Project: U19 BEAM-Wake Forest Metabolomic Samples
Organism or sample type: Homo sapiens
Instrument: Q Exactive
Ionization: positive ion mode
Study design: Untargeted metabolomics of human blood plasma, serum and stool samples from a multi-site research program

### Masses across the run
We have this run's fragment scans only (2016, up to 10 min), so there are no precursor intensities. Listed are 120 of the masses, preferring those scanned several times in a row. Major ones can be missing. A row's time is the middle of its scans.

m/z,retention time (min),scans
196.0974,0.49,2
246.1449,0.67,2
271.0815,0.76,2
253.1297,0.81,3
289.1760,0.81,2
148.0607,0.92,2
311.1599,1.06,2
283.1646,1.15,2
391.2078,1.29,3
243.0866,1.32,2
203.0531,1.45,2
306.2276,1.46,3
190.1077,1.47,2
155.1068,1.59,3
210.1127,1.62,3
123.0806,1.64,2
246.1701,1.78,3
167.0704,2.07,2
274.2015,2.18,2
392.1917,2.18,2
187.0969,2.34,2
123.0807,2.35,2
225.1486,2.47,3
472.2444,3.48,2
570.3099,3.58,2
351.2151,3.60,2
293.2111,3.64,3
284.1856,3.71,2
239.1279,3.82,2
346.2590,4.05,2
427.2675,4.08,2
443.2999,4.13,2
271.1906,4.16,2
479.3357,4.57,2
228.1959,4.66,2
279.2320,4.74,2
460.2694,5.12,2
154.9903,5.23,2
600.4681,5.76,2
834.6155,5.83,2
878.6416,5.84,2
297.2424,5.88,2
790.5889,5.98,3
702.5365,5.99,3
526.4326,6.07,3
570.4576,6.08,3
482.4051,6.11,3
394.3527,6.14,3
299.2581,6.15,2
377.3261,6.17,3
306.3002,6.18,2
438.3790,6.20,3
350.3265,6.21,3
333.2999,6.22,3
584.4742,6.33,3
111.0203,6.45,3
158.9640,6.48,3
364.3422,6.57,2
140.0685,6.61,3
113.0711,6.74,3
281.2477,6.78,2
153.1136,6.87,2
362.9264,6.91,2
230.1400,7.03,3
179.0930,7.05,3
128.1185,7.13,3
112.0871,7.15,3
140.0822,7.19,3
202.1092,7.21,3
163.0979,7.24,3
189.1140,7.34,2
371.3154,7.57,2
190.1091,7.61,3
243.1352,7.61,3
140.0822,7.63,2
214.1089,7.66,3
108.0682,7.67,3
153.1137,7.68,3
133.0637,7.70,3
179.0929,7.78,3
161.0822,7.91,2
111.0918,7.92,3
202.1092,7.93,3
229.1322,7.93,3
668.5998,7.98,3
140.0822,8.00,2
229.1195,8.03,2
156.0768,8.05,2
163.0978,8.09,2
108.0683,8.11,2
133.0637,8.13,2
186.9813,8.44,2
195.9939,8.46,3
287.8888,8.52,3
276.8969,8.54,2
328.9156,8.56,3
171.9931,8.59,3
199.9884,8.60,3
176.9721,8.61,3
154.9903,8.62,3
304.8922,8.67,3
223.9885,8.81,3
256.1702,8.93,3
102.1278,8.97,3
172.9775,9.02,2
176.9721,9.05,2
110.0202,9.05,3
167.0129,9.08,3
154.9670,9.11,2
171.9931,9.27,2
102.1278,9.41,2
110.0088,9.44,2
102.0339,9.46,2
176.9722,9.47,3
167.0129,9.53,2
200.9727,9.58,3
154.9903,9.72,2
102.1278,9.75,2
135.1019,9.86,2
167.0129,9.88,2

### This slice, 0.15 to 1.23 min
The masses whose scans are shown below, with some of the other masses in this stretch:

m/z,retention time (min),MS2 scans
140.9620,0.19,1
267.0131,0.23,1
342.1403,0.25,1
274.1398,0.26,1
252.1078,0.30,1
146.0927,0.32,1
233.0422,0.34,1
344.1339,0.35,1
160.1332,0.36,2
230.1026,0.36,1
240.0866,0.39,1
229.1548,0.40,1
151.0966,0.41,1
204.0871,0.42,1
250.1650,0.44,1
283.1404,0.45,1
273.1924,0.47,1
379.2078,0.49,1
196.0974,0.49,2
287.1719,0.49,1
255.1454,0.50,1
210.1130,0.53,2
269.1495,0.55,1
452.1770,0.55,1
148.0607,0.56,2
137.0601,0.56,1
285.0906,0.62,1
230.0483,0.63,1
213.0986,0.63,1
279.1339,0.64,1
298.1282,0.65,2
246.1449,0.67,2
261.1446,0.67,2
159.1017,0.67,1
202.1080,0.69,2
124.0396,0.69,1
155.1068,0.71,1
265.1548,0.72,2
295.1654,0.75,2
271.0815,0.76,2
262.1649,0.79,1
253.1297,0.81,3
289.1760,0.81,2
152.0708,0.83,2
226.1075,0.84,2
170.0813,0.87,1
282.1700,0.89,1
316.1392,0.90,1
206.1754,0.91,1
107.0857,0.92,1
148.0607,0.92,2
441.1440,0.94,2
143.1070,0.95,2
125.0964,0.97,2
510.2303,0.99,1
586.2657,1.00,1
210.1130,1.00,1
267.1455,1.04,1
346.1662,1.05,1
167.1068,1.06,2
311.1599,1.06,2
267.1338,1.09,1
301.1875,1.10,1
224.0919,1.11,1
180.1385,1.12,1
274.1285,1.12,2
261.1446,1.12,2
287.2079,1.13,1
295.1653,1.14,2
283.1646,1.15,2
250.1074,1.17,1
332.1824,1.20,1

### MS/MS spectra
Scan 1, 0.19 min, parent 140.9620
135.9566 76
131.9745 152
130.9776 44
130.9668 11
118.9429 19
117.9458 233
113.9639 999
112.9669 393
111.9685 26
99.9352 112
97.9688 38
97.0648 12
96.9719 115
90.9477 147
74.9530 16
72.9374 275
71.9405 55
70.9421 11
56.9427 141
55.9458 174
Reads as inorganic or metal-containing ion. (p = 0.80)

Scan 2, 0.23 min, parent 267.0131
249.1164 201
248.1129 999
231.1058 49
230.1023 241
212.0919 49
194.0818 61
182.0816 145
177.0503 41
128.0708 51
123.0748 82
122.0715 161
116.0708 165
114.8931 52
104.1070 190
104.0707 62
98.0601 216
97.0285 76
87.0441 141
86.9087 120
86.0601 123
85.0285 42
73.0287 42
Low-mass fragments fit 97.0285 C5H5O2+. No formula scored well. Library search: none.

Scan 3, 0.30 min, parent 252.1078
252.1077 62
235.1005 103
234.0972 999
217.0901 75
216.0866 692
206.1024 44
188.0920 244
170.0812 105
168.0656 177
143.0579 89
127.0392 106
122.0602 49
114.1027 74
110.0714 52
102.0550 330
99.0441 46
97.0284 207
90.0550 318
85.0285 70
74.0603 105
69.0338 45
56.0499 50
C9H18NO7+; most likely C9H17NO7 as [M+H]+. No structure assigned. (p = 0.98).
Peak formulas, by exact mass: 252.1077 C9H18NO7+ precursor; 234.0972 C9H16NO6+ (H2O lost); 216.0866 C9H14NO5+ (2 H2O lost); 206.1024 C8H16NO5+ (CH2O2 lost); 188.0920 C8H14NO4+ (CH2O2 + H2O lost); 170.0812 C8H12NO3+; 168.0656 C8H10NO3+; 127.0392 C6H7O3+; 122.0602 C7H8NO+; 102.0550 C4H8NO2+; 99.0441 C5H7O2+; 97.0284 C5H5O2+; 90.0550 C3H8NO2+; 85.0285 C4H5O2+; 74.0603 C3H8NO+; 69.0338 C4H5O+; 56.0499 C3H6N+
Candidates for C9H17NO7 [M+H]+, with the chance of each: N-(1-Deoxy-1-fructosyl)alanine, CC(NCC1(O)OC(CO)C(O)C1O)C(=O)O, p=0.17; N-(1-deoxy-fructopyranos-1-yl)-alanine betaine, CC(NCC1(O)OCC(O)C(O)C1O)C(=O)O, p=0.11; CC(NCC(=O)C(O)C(O)C(O)CO)C(=O)O, p=0.06; CC(NC(C=O)C(O)C(O)C(O)CO)C(=O)O, p=0.04; CC(NC1(CO)OCC(O)C(O)C1O)C(=O)O, p=0.04; none of these, p=0.58

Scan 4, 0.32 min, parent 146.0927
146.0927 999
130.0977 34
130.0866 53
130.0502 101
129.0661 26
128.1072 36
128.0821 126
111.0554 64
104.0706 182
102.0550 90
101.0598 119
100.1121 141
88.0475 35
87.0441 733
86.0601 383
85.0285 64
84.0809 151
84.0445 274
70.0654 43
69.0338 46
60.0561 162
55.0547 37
Tentative: 4-guanidinobutanoic acid (C5H11N3O2, [M+H]+), N=C(N)NCCCC(=O)O, or a close isomer.
Peak formulas, by exact mass: 146.0927 C5H12N3O2+ precursor; 129.0661 C5H9N2O2+ (NH3 lost); 128.0821 C5H10N3O+ (H2O lost); 111.0554 C5H7N2O+ (H2O + NH3 lost); 104.0706 C4H10NO2+ (CH2N2 lost); 87.0441 C4H7O2+ (CH5N3 lost); 86.0601 C4H8NO+ (CH4N2O lost); 69.0338 C4H5O+ (CH7N3O lost)

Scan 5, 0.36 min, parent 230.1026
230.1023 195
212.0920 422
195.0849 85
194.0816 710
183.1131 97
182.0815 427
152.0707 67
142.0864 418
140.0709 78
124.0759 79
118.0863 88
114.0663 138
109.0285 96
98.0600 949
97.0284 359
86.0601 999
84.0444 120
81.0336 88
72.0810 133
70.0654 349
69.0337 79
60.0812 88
Ion formula C10H16NO5+; adduct and structure open. (p = 1.00).
Peak formulas, by exact mass: 230.1023 C10H16NO5+ precursor; 212.0920 C10H14NO4+ (H2O lost); 194.0816 C10H12NO3+ (2 H2O lost); 182.0815 C9H12NO3+ (CH4O2 lost); 152.0707 C8H10NO2+ (C2H6O3 lost); 142.0864 C7H12NO2+ (C3H4O3 lost); 140.0709 C7H10NO2+ (C3H6O3 lost); 124.0759 C7H10NO+; 118.0863 C5H12NO2+; 109.0285 C6H5O2+; 98.0600 C5H8NO+; 97.0284 C5H5O2+; 86.0601 C4H8NO+; 84.0444 C4H6NO+; 81.0336 C5H5O+; 72.0810 C4H10N+; 70.0654 C4H8N+; 69.0337 C4H5O+; 60.0812 C3H10N+
Candidates for C10H17NO6 [M+H-H2O]+, with the chance of each: 1-[(2,3,4,5-tetrahydroxyoxan-2-yl)methyl]pyrrolidin-2-one, O=C1CCCN1CC1(O)OCC(O)C(O)C1O, p=0.21; O=C1CCCN1CC1(O)OC(CO)C(O)C1O (in silico), p=0.08; none of these, p=0.71

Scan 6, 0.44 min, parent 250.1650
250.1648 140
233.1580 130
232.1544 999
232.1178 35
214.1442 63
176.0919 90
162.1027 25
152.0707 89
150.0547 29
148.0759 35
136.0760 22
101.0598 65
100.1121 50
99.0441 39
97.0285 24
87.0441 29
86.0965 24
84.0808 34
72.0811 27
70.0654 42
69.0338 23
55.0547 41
C11H24NO5+; most likely C11H23NO5 as [M+H]+. No structure assigned. (p = 0.95). Class: Organooxygen compounds.
Peak formulas, by exact mass: 250.1648 C11H24NO5+ precursor; 232.1544 C11H22NO4+ (H2O lost); 214.1442 C11H20NO3+ (2 H2O lost); 176.0919 C7H14NO4+ (C4H10O lost); 152.0707 C8H10NO2+; 101.0598 C5H9O2+; 100.1121 C6H14N+; 70.0654 C4H8N+; 55.0547 C4H7+
Candidates for C11H23NO5 [M+H]+, with the chance of each: 3-[butyl(methyl)amino]-6-(hydroxymethyl)oxane-2,4,5-triol, CCCCN(C)C1C(O)OC(CO)C(O)C1O, p=0.24; 3,4,5,6-tetrahydroxy-2-(pentylamino)hexanal, CCCCCNC(C=O)C(O)C(O)C(O)CO, p=0.11; CCC(C)N(C)C1C(O)OC(CO)C(O)C1O, p=0.04; none of these, p=0.61

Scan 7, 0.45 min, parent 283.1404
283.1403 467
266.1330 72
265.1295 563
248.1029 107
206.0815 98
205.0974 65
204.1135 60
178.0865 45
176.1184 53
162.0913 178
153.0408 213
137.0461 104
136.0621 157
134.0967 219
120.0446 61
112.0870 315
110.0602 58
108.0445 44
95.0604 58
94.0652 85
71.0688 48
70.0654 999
C12H19N4O4+; most likely C12H18N4O4 as [M+H]+. No structure assigned. (p = 0.91). Class: Carboxylic acids and derivatives.
Peak formulas, by exact mass: 283.1403 C12H19N4O4+ precursor; 265.1295 C12H17N4O3+ (H2O lost); 248.1029 C12H14N3O3+ (H2O + NH3 lost); 206.0815 C11H12NO3+ (CH7N3O lost); 205.0974 C11H13N2O2+ (CH6N2O2 lost); 204.1135 C11H14N3O+ (CH5NO3 lost); 178.0865 C10H12NO2+; 176.1184 C10H14N3+; 162.0913 C10H12NO+; 153.0408 C5H5N4O2+; 137.0461 C5H5N4O+; 134.0967 C9H12N+; 120.0446 C7H6NO+; 112.0870 C5H10N3+; 110.0602 C6H8NO+; 108.0445 C6H6NO+; 95.0604 C5H7N2+; 94.0652 C6H8N+; 70.0654 C4H8N+
Candidates for C12H18N4O4 [M+H]+, with the chance of each: N=C(N)NCCCC(C(=O)O)n1c(C=O)ccc1CO (in silico), p=0.13; NC(N)=NCCCC(N=Cc1ccc(CO)o1)C(=O)O, p=0.09; none of these, p=0.78

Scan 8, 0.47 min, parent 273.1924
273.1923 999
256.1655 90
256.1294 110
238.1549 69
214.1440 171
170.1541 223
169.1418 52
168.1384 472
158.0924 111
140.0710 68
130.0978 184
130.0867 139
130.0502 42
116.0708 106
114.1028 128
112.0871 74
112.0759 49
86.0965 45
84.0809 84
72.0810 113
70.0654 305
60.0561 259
C12H25N4O3+; most likely C12H24N4O3 as [M+H]+. No structure assigned. (p = 0.94). Class: Carboxylic acids and derivatives.
Peak formulas, by exact mass: 273.1923 C12H25N4O3+ precursor; 256.1655 C12H22N3O3+ (NH3 lost); 238.1549 C12H20N3O2+ (H2O + NH3 lost); 214.1440 C11H20NO3+ (CH5N3 lost); 170.1541 C10H20NO+; 168.1384 C10H18NO+; 158.0924 C6H12N3O2+; 140.0710 C7H10NO2+; 130.0978 C5H12N3O+; 130.0867 C6H12NO2+; 130.0502 C5H8NO3+; 116.0708 C5H10NO2+; 114.1028 C5H12N3+; 112.0871 C5H10N3+; 112.0759 C6H10NO+; 86.0965 C5H12N+; 84.0809 C5H10N+; 72.0810 C4H10N+; 70.0654 C4H8N+

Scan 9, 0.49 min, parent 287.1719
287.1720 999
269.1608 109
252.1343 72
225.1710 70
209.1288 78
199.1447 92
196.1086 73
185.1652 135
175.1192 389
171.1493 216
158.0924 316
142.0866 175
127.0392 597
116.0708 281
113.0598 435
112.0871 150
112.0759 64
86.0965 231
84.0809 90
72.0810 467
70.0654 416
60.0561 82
C12H23N4O4+; most likely C12H22N4O4 as [M+H]+. No structure assigned. (p = 0.96). Class: Carboxylic acids and derivatives.
Peak formulas, by exact mass: 287.1720 C12H23N4O4+ precursor; 269.1608 C12H21N4O3+ (H2O lost); 252.1343 C12H18N3O3+ (H2O + NH3 lost); 225.1710 C11H21N4O+ (CH2O3 lost); 209.1288 C11H17N2O2+ (CH6N2O2 lost); 199.1447 C10H19N2O2+ (C2H4N2O2 lost); 196.1086 C9H14N3O2+ (C3H9NO2 lost); 185.1652 C10H21N2O+; 175.1192 C6H15N4O2+; 171.1493 C9H19N2O+; 158.0924 C6H12N3O2+; 142.0866 C7H12NO2+; 127.0392 C6H7O3+; 116.0708 C5H10NO2+; 113.0598 C6H9O2+; 112.0871 C5H10N3+; 112.0759 C6H10NO+; 86.0965 C5H12N+; 84.0809 C5H10N+; 72.0810 C4H10N+; 70.0654 C4H8N+
Candidates for C12H22N4O4 [M+H]+, with the chance of each: CC(=O)CCCC(=O)NC(CCCNC(=N)N)C(=O)O (in silico), p=0.12; CCC(=O)CCC(=O)NC(CCCNC(=N)N)C(=O)O (in silico), p=0.03; none of these, p=0.85

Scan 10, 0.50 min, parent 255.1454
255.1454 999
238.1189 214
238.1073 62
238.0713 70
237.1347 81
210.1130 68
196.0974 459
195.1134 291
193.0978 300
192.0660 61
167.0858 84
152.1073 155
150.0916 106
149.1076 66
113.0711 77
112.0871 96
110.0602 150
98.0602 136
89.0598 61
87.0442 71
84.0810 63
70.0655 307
Ion formula C11H19N4O3+; adduct and structure open. (p = 0.99).
Peak formulas, by exact mass: 255.1454 C11H19N4O3+ precursor; 238.1189 C11H16N3O3+ (NH3 lost); 237.1347 C11H17N4O2+ (H2O lost); 196.0974 C10H14NO3+ (CH5N3 lost); 195.1134 C10H15N2O2+ (CH4N2O lost); 193.0978 C10H13N2O2+ (CH6N2O lost); 152.1073 C9H14NO+; 150.0916 C9H12NO+; 149.1076 C9H13N2+; 113.0711 C5H9N2O+; 112.0871 C5H10N3+; 110.0602 C6H8NO+; 98.0602 C5H8NO+; 87.0442 C4H7O2+; 84.0810 C5H10N+; 70.0655 C4H8N+

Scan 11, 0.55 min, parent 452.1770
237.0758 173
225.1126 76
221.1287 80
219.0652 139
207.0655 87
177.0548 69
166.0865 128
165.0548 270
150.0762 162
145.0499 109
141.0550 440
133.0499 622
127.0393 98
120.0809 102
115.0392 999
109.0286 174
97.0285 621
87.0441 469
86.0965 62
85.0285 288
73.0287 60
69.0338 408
Ion formula C18H30NO12+; adduct and structure open. (p = 1.00).
Peak formulas, by exact mass: 237.0758 C12H13O5+; 225.1126 C12H17O4+; 219.0652 C12H11O4+; 207.0655 C11H11O4+; 177.0548 C10H9O3+; 166.0865 C9H12NO2+; 165.0548 C9H9O3+; 150.0762 C5H12NO4+; 145.0499 C6H9O4+; 141.0550 C7H9O3+; 133.0499 C5H9O4+; 127.0393 C6H7O3+; 115.0392 C5H7O3+; 109.0286 C6H5O2+; 97.0285 C5H5O2+; 87.0441 C4H7O2+; 85.0285 C4H5O2+; 73.0287 C3H5O2+; 69.0338 C4H5O+

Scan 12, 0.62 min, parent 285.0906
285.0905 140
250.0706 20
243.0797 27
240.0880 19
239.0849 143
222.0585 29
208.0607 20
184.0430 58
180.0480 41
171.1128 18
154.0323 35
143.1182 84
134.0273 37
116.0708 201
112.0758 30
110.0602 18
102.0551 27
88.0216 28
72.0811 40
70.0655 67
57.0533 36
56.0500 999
C12H17N2O4S+; most likely C12H16N2O4S as [M+H]+. No structure assigned. (p = 0.98).
Peak formulas, by exact mass: 285.0905 C12H17N2O4S+ precursor; 239.0849 C11H15N2O2S+ (CH2O2 lost); 184.0430 C8H10NO2S+; 180.0480 C9H10NOS+; 116.0708 C5H10NO2+; 72.0811 C4H10N+; 70.0655 C4H8N+; 56.0500 C3H6N+
Candidates for C12H16N2O4S [M+H]+, with the chance of each: CC(=O)Nc1ccc(O)c(SCCC(N)C(=O)O)c1 (in silico), p=0.22; none of these, p=0.78

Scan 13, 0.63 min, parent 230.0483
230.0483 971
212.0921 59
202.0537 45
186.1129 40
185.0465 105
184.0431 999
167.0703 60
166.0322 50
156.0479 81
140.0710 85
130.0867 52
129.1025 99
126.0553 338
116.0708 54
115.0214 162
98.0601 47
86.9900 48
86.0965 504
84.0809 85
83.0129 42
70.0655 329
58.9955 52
Ion formula C9H12NO4S+; adduct and structure open. (p = 0.99).
Peak formulas, by exact mass: 230.0483 C9H12NO4S+ precursor; 202.0537 C8H12NO3S+ (CO lost); 184.0431 C8H10NO2S+ (CH2O2 lost); 167.0703 C9H11O3+ (HNOS lost); 166.0322 C8H8NOS+ (CH2O2 + H2O lost); 156.0479 C7H10NOS+ (C2H2O3 lost); 140.0710 C7H10NO2+ (C2H2O2S lost); 130.0867 C6H12NO2+ (C3O2S lost); 126.0553 C6H8NO2+; 116.0708 C5H10NO2+; 115.0214 C5H7OS+; 98.0601 C5H8NO+; 86.9900 C3H3OS+; 84.0809 C5H10N+; 83.0129 C4H3O2+; 70.0655 C4H8N+; 58.9955 C2H3S+

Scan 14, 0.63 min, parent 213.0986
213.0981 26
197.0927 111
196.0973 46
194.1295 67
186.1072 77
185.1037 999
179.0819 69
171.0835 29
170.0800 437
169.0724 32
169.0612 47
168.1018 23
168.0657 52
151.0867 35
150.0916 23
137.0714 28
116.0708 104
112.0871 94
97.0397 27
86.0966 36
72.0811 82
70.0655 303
C8H13N4O3+; most likely C8H12N4O3 as [M+H]+. No structure assigned. (p = 0.91).
Peak formulas, by exact mass: 213.0981 C8H13N4O3+ precursor; 185.1037 C7H13N4O2+ (CO lost); 170.0800 C6H10N4O2+•; 169.0612 C7H9N2O3+ (CH4N2 lost); 116.0708 C5H10NO2+ (C3H3N3O lost); 112.0871 C5H10N3+; 72.0811 C4H10N+; 70.0655 C4H8N+
Candidates for C8H12N4O3 [M+H]+, with the chance of each: CN(C=O)c1c(N)n(C)c(=O)n(C)c1=O, p=0.48; none of these, p=0.52

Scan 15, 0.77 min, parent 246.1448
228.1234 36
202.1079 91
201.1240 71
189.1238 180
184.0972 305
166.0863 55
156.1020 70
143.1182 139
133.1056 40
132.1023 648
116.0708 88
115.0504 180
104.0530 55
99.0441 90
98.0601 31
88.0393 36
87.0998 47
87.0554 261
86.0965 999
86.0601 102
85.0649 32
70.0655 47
Tentatively Gly-Gly-Leu, CC(C)CC(NC(=O)CNC(=O)CN)C(=O)O or a related isomer (C10H19N3O4, [M+H]+). (p = 0.50). Class: Carboxylic acids and derivatives.
Peak formulas, by exact mass: 202.1079 C9H16NO4+ (CH4N2 lost); 201.1240 C9H17N2O3+ (CH3NO lost); 189.1238 C8H17N2O3+ (C2H3NO lost); 184.0972 C9H14NO3+ (CH6N2O lost); 166.0863 C9H12NO2+; 156.1020 C8H14NO2+ (C2H6N2O2 lost); 143.1182 C7H15N2O+; 132.1023 C6H14NO2+; 116.0708 C5H10NO2+; 115.0504 C4H7N2O2+; 99.0441 C5H7O2+; 87.0554 C3H7N2O+; 86.0965 C5H12N+; 86.0601 C4H8NO+; 70.0655 C4H8N+
Candidates for C10H19N3O4 [M+H]+, with the chance of each: Gly-Gly-Leu, CC(C)CC(NC(=O)CNC(=O)CN)C(=O)O, p=0.33; none of these, p=0.67

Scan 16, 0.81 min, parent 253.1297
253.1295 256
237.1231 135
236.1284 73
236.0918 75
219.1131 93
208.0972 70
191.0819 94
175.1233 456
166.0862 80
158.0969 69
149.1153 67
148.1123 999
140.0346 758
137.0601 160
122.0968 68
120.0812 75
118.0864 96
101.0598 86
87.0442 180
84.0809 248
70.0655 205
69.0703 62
Ion formula probably C11H17N4O3+. (p = 0.81).
Peak formulas, by exact mass: 253.1295 C11H17N4O3+ precursor; 191.0819 C10H11N2O2+ (CH6N2O lost); 166.0862 C9H12NO2+ (C2H5N3O lost); 148.1123 C10H14N+; 140.0346 C6H6NO3+; 137.0601 C8H9O2+; 122.0968 C8H12N+; 120.0812 C8H10N+; 118.0864 C5H12NO2+; 101.0598 C5H9O2+; 87.0442 C4H7O2+; 84.0809 C5H10N+; 70.0655 C4H8N+; 69.0703 C5H9+

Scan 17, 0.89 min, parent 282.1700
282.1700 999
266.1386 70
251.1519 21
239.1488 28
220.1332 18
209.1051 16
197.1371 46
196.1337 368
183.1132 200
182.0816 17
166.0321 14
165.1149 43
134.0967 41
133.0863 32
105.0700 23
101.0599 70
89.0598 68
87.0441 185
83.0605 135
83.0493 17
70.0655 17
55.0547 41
Ion formula C15H24NO4+; adduct and structure open. A better scan would help confirm this. (p = 0.93).
Peak formulas, by exact mass: 282.1700 C15H24NO4+ precursor; 266.1386 C14H20NO4+ (CH4 lost); 220.1332 C13H18NO2+ (C2H6O2 lost); 196.1337 C11H18NO2+ (C4H6O2 lost); 182.0816 C9H12NO3+; 165.1149 C10H15NO+•; 134.0967 C9H12N+; 105.0700 C8H9+; 101.0599 C5H9O2+; 87.0441 C4H7O2+; 83.0493 C5H7O+; 70.0655 C4H8N+; 55.0547 C4H7+

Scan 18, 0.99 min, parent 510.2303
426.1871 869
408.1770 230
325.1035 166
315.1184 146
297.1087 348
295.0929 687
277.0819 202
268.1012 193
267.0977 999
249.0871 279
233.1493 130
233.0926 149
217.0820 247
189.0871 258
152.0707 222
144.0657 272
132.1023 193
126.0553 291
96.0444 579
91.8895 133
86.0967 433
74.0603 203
Low-mass fragments fit 152.0707 C8H10NO2+, 144.0657 C6H10NO3+, 132.1023 C6H14NO2+, 126.0553 C6H8NO2+, 96.0444 C5H6NO+, 86.0967 C5H12N+, 74.0603 C3H8NO+. Possible markers: 86.0967 (leucine or isoleucine immonium). No formula scored well. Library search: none.

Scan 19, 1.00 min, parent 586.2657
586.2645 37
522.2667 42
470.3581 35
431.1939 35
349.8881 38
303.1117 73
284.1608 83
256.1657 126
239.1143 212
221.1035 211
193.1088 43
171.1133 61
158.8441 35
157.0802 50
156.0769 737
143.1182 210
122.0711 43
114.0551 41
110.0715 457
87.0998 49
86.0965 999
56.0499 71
Low-mass fragments fit 171.1133 C8H15N2O2+, 156.0769 C6H10N3O2+, 143.1182 C7H15N2O+, 110.0715 C5H8N3+, 86.0965 C5H12N+, 56.0499 C3H6N+. Possible markers: 110.0715 (histidine immonium), 86.0965 (leucine or isoleucine immonium). No formula scored well. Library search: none.

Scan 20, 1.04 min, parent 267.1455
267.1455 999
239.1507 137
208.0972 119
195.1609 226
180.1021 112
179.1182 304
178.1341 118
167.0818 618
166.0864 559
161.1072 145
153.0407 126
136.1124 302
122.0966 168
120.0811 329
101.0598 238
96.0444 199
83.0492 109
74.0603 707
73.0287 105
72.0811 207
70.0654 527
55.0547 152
Ion formula probably C12H19N4O3+. (p = 0.68).
Peak formulas, by exact mass: 267.1455 C12H19N4O3+ precursor; 239.1507 C11H19N4O2+ (CO lost); 208.0972 C11H14NO3+ (CH5N3 lost); 195.1609 C10H19N4+ (C2O3 lost); 180.1021 C10H14NO2+ (C2H5N3O lost); 179.1182 C10H15N2O+ (C2H4N2O2 lost); 178.1341 C10H16N3+ (C2H3NO3 lost); 167.0818 C8H11N2O2+; 166.0864 C9H12NO2+; 161.1072 C10H13N2+; 153.0407 C5H5N4O2+; 136.1124 C9H14N+; 122.0966 C8H12N+; 120.0811 C8H10N+; 101.0598 C5H9O2+; 96.0444 C5H6NO+; 83.0492 C5H7O+; 74.0603 C3H8NO+; 73.0287 C3H5O2+; 72.0811 C4H10N+; 70.0654 C4H8N+; 55.0547 C4H7+

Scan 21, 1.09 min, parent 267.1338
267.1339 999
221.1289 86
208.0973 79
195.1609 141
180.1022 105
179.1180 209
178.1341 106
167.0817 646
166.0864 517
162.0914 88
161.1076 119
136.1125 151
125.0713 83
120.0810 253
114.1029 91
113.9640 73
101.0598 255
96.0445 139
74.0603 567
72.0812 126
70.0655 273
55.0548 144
Tentatively H-Thr-Phe-OH, CC(O)C(N)C(=O)NC(Cc1ccccc1)C(=O)O or a related isomer (C13H18N2O4, [M+H]+). (p = 0.61). Class: Carboxylic acids and derivatives.
Peak formulas, by exact mass: 267.1339 C13H19N2O4+ precursor; 221.1289 C12H17N2O2+ (CH2O2 lost); 208.0973 C11H14NO3+ (C2H5NO lost); 180.1022 C10H14NO2+ (C3H5NO2 lost); 179.1180 C10H15N2O+ (C3H4O3 lost); 167.0817 C8H11N2O2+; 166.0864 C9H12NO2+; 162.0914 C10H12NO+; 161.1076 C10H13N2+; 136.1125 C9H14N+; 125.0713 C6H9N2O+; 120.0810 C8H10N+; 101.0598 C5H9O2+; 96.0445 C5H6NO+; 74.0603 C3H8NO+; 72.0812 C4H10N+; 70.0655 C4H8N+; 55.0548 C4H7+

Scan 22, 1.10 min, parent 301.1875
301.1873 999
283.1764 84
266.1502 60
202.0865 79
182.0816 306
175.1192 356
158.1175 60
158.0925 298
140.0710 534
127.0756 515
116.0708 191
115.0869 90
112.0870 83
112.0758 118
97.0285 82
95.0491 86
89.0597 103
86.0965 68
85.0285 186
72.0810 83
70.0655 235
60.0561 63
C13H25N4O4+; most likely C13H24N4O4 as [M+H]+. No structure assigned. (p = 0.93). Class: Carboxylic acids and derivatives.
Peak formulas, by exact mass: 301.1873 C13H25N4O4+ precursor; 283.1764 C13H23N4O3+ (H2O lost); 266.1502 C13H20N3O3+ (H2O + NH3 lost); 182.0816 C9H12NO3+; 175.1192 C6H15N4O2+; 158.1175 C8H16NO2+; 158.0925 C6H12N3O2+; 140.0710 C7H10NO2+; 127.0756 C7H11O2+; 116.0708 C5H10NO2+; 115.0869 C5H11N2O+; 112.0870 C5H10N3+; 112.0758 C6H10NO+; 97.0285 C5H5O2+; 95.0491 C6H7O+; 89.0597 C4H9O2+; 86.0965 C5H12N+; 85.0285 C4H5O2+; 72.0810 C4H10N+; 70.0655 C4H8N+

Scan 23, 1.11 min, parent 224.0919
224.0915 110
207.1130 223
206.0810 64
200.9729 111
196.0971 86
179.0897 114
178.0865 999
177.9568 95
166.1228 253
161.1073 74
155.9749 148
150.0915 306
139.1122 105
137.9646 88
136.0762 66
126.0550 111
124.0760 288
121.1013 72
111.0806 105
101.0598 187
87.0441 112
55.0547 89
C11H14NO4+; most likely C11H13NO4 as [M+H]+. No structure assigned. (p = 0.77).
Peak formulas, by exact mass: 224.0915 C11H14NO4+ precursor; 206.0810 C11H12NO3+ (H2O lost); 196.0971 C10H14NO3+ (CO lost); 178.0865 C10H12NO2+ (CH2O2 lost); 150.0915 C9H12NO+ (C2H2O3 lost); 136.0762 C8H10NO+ (C3H4O3 lost); 126.0550 C6H8NO2+ (C5H6O2 lost); 124.0760 C7H10NO+; 121.1013 C9H13+; 111.0806 C7H11O+; 101.0598 C5H9O2+; 87.0441 C4H7O2+; 55.0547 C4H7+

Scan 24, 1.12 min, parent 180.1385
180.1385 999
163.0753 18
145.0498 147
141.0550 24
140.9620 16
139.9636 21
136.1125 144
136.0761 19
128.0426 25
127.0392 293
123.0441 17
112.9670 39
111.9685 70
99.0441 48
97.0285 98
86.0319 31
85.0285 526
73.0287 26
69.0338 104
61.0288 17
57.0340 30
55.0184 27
Low-mass fragments fit 136.1125 C9H14N+, 69.0338 C4H5O+, 57.0340 C3H5O+, 55.0184 C3H3O+. No formula scored well. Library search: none.

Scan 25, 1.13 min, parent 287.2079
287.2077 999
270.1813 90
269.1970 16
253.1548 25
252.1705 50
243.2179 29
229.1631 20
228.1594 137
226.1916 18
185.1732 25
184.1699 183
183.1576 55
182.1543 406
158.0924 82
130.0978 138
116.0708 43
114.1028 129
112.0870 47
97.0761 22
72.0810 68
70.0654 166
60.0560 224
C13H27N4O3+; most likely C13H26N4O3 as [M+H]+. No structure assigned. (p = 0.99). Class: Carboxylic acids and derivatives.
Peak formulas, by exact mass: 287.2077 C13H27N4O3+ precursor; 270.1813 C13H24N3O3+ (NH3 lost); 252.1705 C13H22N3O2+ (H2O + NH3 lost); 243.2179 C12H27N4O+ (CO2 lost); 228.1594 C12H22NO3+ (CH5N3 lost); 226.1916 C12H24N3O+ (CH3NO2 lost); 184.1699 C11H22NO+; 182.1543 C11H20NO+; 158.0924 C6H12N3O2+; 130.0978 C5H12N3O+; 116.0708 C5H10NO2+; 114.1028 C5H12N3+; 112.0870 C5H10N3+; 97.0761 C5H9N2+; 72.0810 C4H10N+; 70.0654 C4H8N+

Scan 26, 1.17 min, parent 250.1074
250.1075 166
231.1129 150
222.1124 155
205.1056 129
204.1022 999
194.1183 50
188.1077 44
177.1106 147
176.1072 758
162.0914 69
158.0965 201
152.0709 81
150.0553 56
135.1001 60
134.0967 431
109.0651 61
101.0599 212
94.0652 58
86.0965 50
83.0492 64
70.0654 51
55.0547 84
Elutes with scan 21, and together they fit one molecule, C13H18N2O4, as [M+H]+ there and [M+H-NH3]+ here. That would make the ion C13H16NO4+.
Peak formulas, by exact mass: 250.1075 C13H16NO4+ precursor; 222.1124 C12H16NO3+ (CO lost); 204.1022 C12H14NO2+ (CH2O2 lost); 194.1183 C11H16NO2+ (C2O2 lost); 188.1077 C12H14NO+ (CH2O3 lost); 176.1072 C11H14NO+ (C2H2O3 lost); 162.0914 C10H12NO+ (C3H4O3 lost); 158.0965 C11H12N+ (C2H4O4 lost); 152.0709 C8H10NO2+ (C5H6O2 lost); 150.0553 C8H8NO2+; 134.0967 C9H12N+; 109.0651 C7H9O+; 101.0599 C5H9O2+; 94.0652 C6H8N+; 86.0965 C5H12N+; 83.0492 C5H7O+; 70.0654 C4H8N+; 55.0547 C4H7+

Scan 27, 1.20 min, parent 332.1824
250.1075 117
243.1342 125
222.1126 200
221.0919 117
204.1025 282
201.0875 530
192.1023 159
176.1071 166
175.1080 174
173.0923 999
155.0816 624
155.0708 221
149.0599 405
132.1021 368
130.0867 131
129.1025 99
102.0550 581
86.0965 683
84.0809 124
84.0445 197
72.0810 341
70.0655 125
C14H26N3O6+; most likely C14H25N3O6 as [M+H]+. No structure assigned. (p = 0.98).
Peak formulas, by exact mass: 250.1075 C13H16NO4+; 243.1342 C11H19N2O4+ (C3H7NO2 lost); 222.1126 C12H16NO3+; 221.0919 C11H13N2O3+; 204.1025 C12H14NO2+; 201.0875 C8H13N2O4+; 192.1023 C11H14NO2+; 176.1071 C11H14NO+; 175.1080 C7H15N2O3+; 173.0923 C7H13N2O3+; 155.0816 C7H11N2O2+; 155.0708 C8H11O3+; 149.0599 C9H9O2+; 132.1021 C6H14NO2+; 130.0867 C6H12NO2+; 129.1025 C6H13N2O+; 102.0550 C4H8NO2+; 86.0965 C5H12N+; 84.0809 C5H10N+; 84.0445 C4H6NO+; 72.0810 C4H10N+; 70.0655 C4H8N+

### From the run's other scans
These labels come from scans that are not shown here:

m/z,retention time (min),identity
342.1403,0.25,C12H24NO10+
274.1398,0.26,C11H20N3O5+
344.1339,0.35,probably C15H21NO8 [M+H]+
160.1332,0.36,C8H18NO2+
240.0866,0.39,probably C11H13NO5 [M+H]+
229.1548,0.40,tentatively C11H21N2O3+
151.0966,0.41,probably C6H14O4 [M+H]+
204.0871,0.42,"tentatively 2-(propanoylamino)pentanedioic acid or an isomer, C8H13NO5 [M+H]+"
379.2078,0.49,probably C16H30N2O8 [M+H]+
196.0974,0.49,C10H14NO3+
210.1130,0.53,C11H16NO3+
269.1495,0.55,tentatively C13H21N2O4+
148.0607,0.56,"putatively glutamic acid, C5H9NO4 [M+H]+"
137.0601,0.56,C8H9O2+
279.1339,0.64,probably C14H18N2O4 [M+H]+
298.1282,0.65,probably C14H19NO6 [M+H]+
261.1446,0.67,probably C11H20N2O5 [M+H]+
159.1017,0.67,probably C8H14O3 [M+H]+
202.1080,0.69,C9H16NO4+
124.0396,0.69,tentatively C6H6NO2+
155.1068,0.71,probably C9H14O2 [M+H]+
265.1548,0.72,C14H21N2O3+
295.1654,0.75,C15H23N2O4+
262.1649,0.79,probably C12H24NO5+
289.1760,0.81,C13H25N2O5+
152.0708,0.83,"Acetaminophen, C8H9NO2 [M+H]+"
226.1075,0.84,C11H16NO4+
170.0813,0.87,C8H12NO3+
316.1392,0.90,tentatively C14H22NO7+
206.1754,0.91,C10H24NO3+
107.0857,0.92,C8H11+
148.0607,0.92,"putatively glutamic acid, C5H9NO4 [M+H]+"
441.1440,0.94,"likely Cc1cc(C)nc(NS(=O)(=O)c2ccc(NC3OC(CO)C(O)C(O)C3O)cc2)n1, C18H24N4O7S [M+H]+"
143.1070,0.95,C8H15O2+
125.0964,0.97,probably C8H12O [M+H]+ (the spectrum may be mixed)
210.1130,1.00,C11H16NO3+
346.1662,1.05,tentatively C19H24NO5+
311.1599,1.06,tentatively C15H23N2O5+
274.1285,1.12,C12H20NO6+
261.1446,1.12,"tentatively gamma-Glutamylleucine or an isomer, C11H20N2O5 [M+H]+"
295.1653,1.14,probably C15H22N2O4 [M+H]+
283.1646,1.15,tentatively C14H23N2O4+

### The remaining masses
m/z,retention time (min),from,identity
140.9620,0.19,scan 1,probably an inorganic or metal-containing ion
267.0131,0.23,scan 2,not assigned
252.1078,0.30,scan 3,probably C9H17NO7 [M+H]+
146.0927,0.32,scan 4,"tentatively 4-guanidinobutanoic acid or an isomer, C5H11N3O2 [M+H]+"
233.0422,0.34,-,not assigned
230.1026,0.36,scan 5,C10H16NO5+
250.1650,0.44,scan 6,probably C11H23NO5 [M+H]+
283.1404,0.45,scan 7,probably C12H18N4O4 [M+H]+
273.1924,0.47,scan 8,probably C12H24N4O3 [M+H]+
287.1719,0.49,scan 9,probably C12H22N4O4 [M+H]+
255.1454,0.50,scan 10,C11H19N4O3+
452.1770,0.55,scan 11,C18H30NO12+
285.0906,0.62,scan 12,probably C12H16N2O4S [M+H]+
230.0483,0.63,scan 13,C9H12NO4S+
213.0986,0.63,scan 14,probably C8H12N4O3 [M+H]+
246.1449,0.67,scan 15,"tentatively Gly-Gly-Leu or an isomer, C10H19N3O4 [M+H]+"
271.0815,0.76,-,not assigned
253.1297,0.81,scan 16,tentatively C11H17N4O3+
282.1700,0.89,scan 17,probably C15H24NO4+
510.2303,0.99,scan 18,not assigned
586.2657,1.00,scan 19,not assigned
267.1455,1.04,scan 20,tentatively C12H19N4O3+
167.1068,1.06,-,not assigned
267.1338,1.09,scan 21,"tentatively H-Thr-Phe-OH or an isomer, C13H18N2O4 [M+H]+"
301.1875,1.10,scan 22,probably C13H24N4O4 [M+H]+
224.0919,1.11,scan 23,probably C11H13NO4 [M+H]+
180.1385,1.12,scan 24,not assigned
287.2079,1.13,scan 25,probably C13H26N4O3 [M+H]+
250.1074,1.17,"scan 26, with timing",probably [M+H-NH3]+ of the molecule that gives 267.1338 (tentatively H-Thr-Phe-OH or an isomer)
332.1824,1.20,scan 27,probably C14H25N3O6 [M+H]+

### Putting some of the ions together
- At 1.09 min, 2 masses probably come from one molecule, tentatively H-Thr-Phe-OH or an isomer (C13H18N2O4): 267.1338 [M+H]+ and 250.1074 [M+H-NH3]+.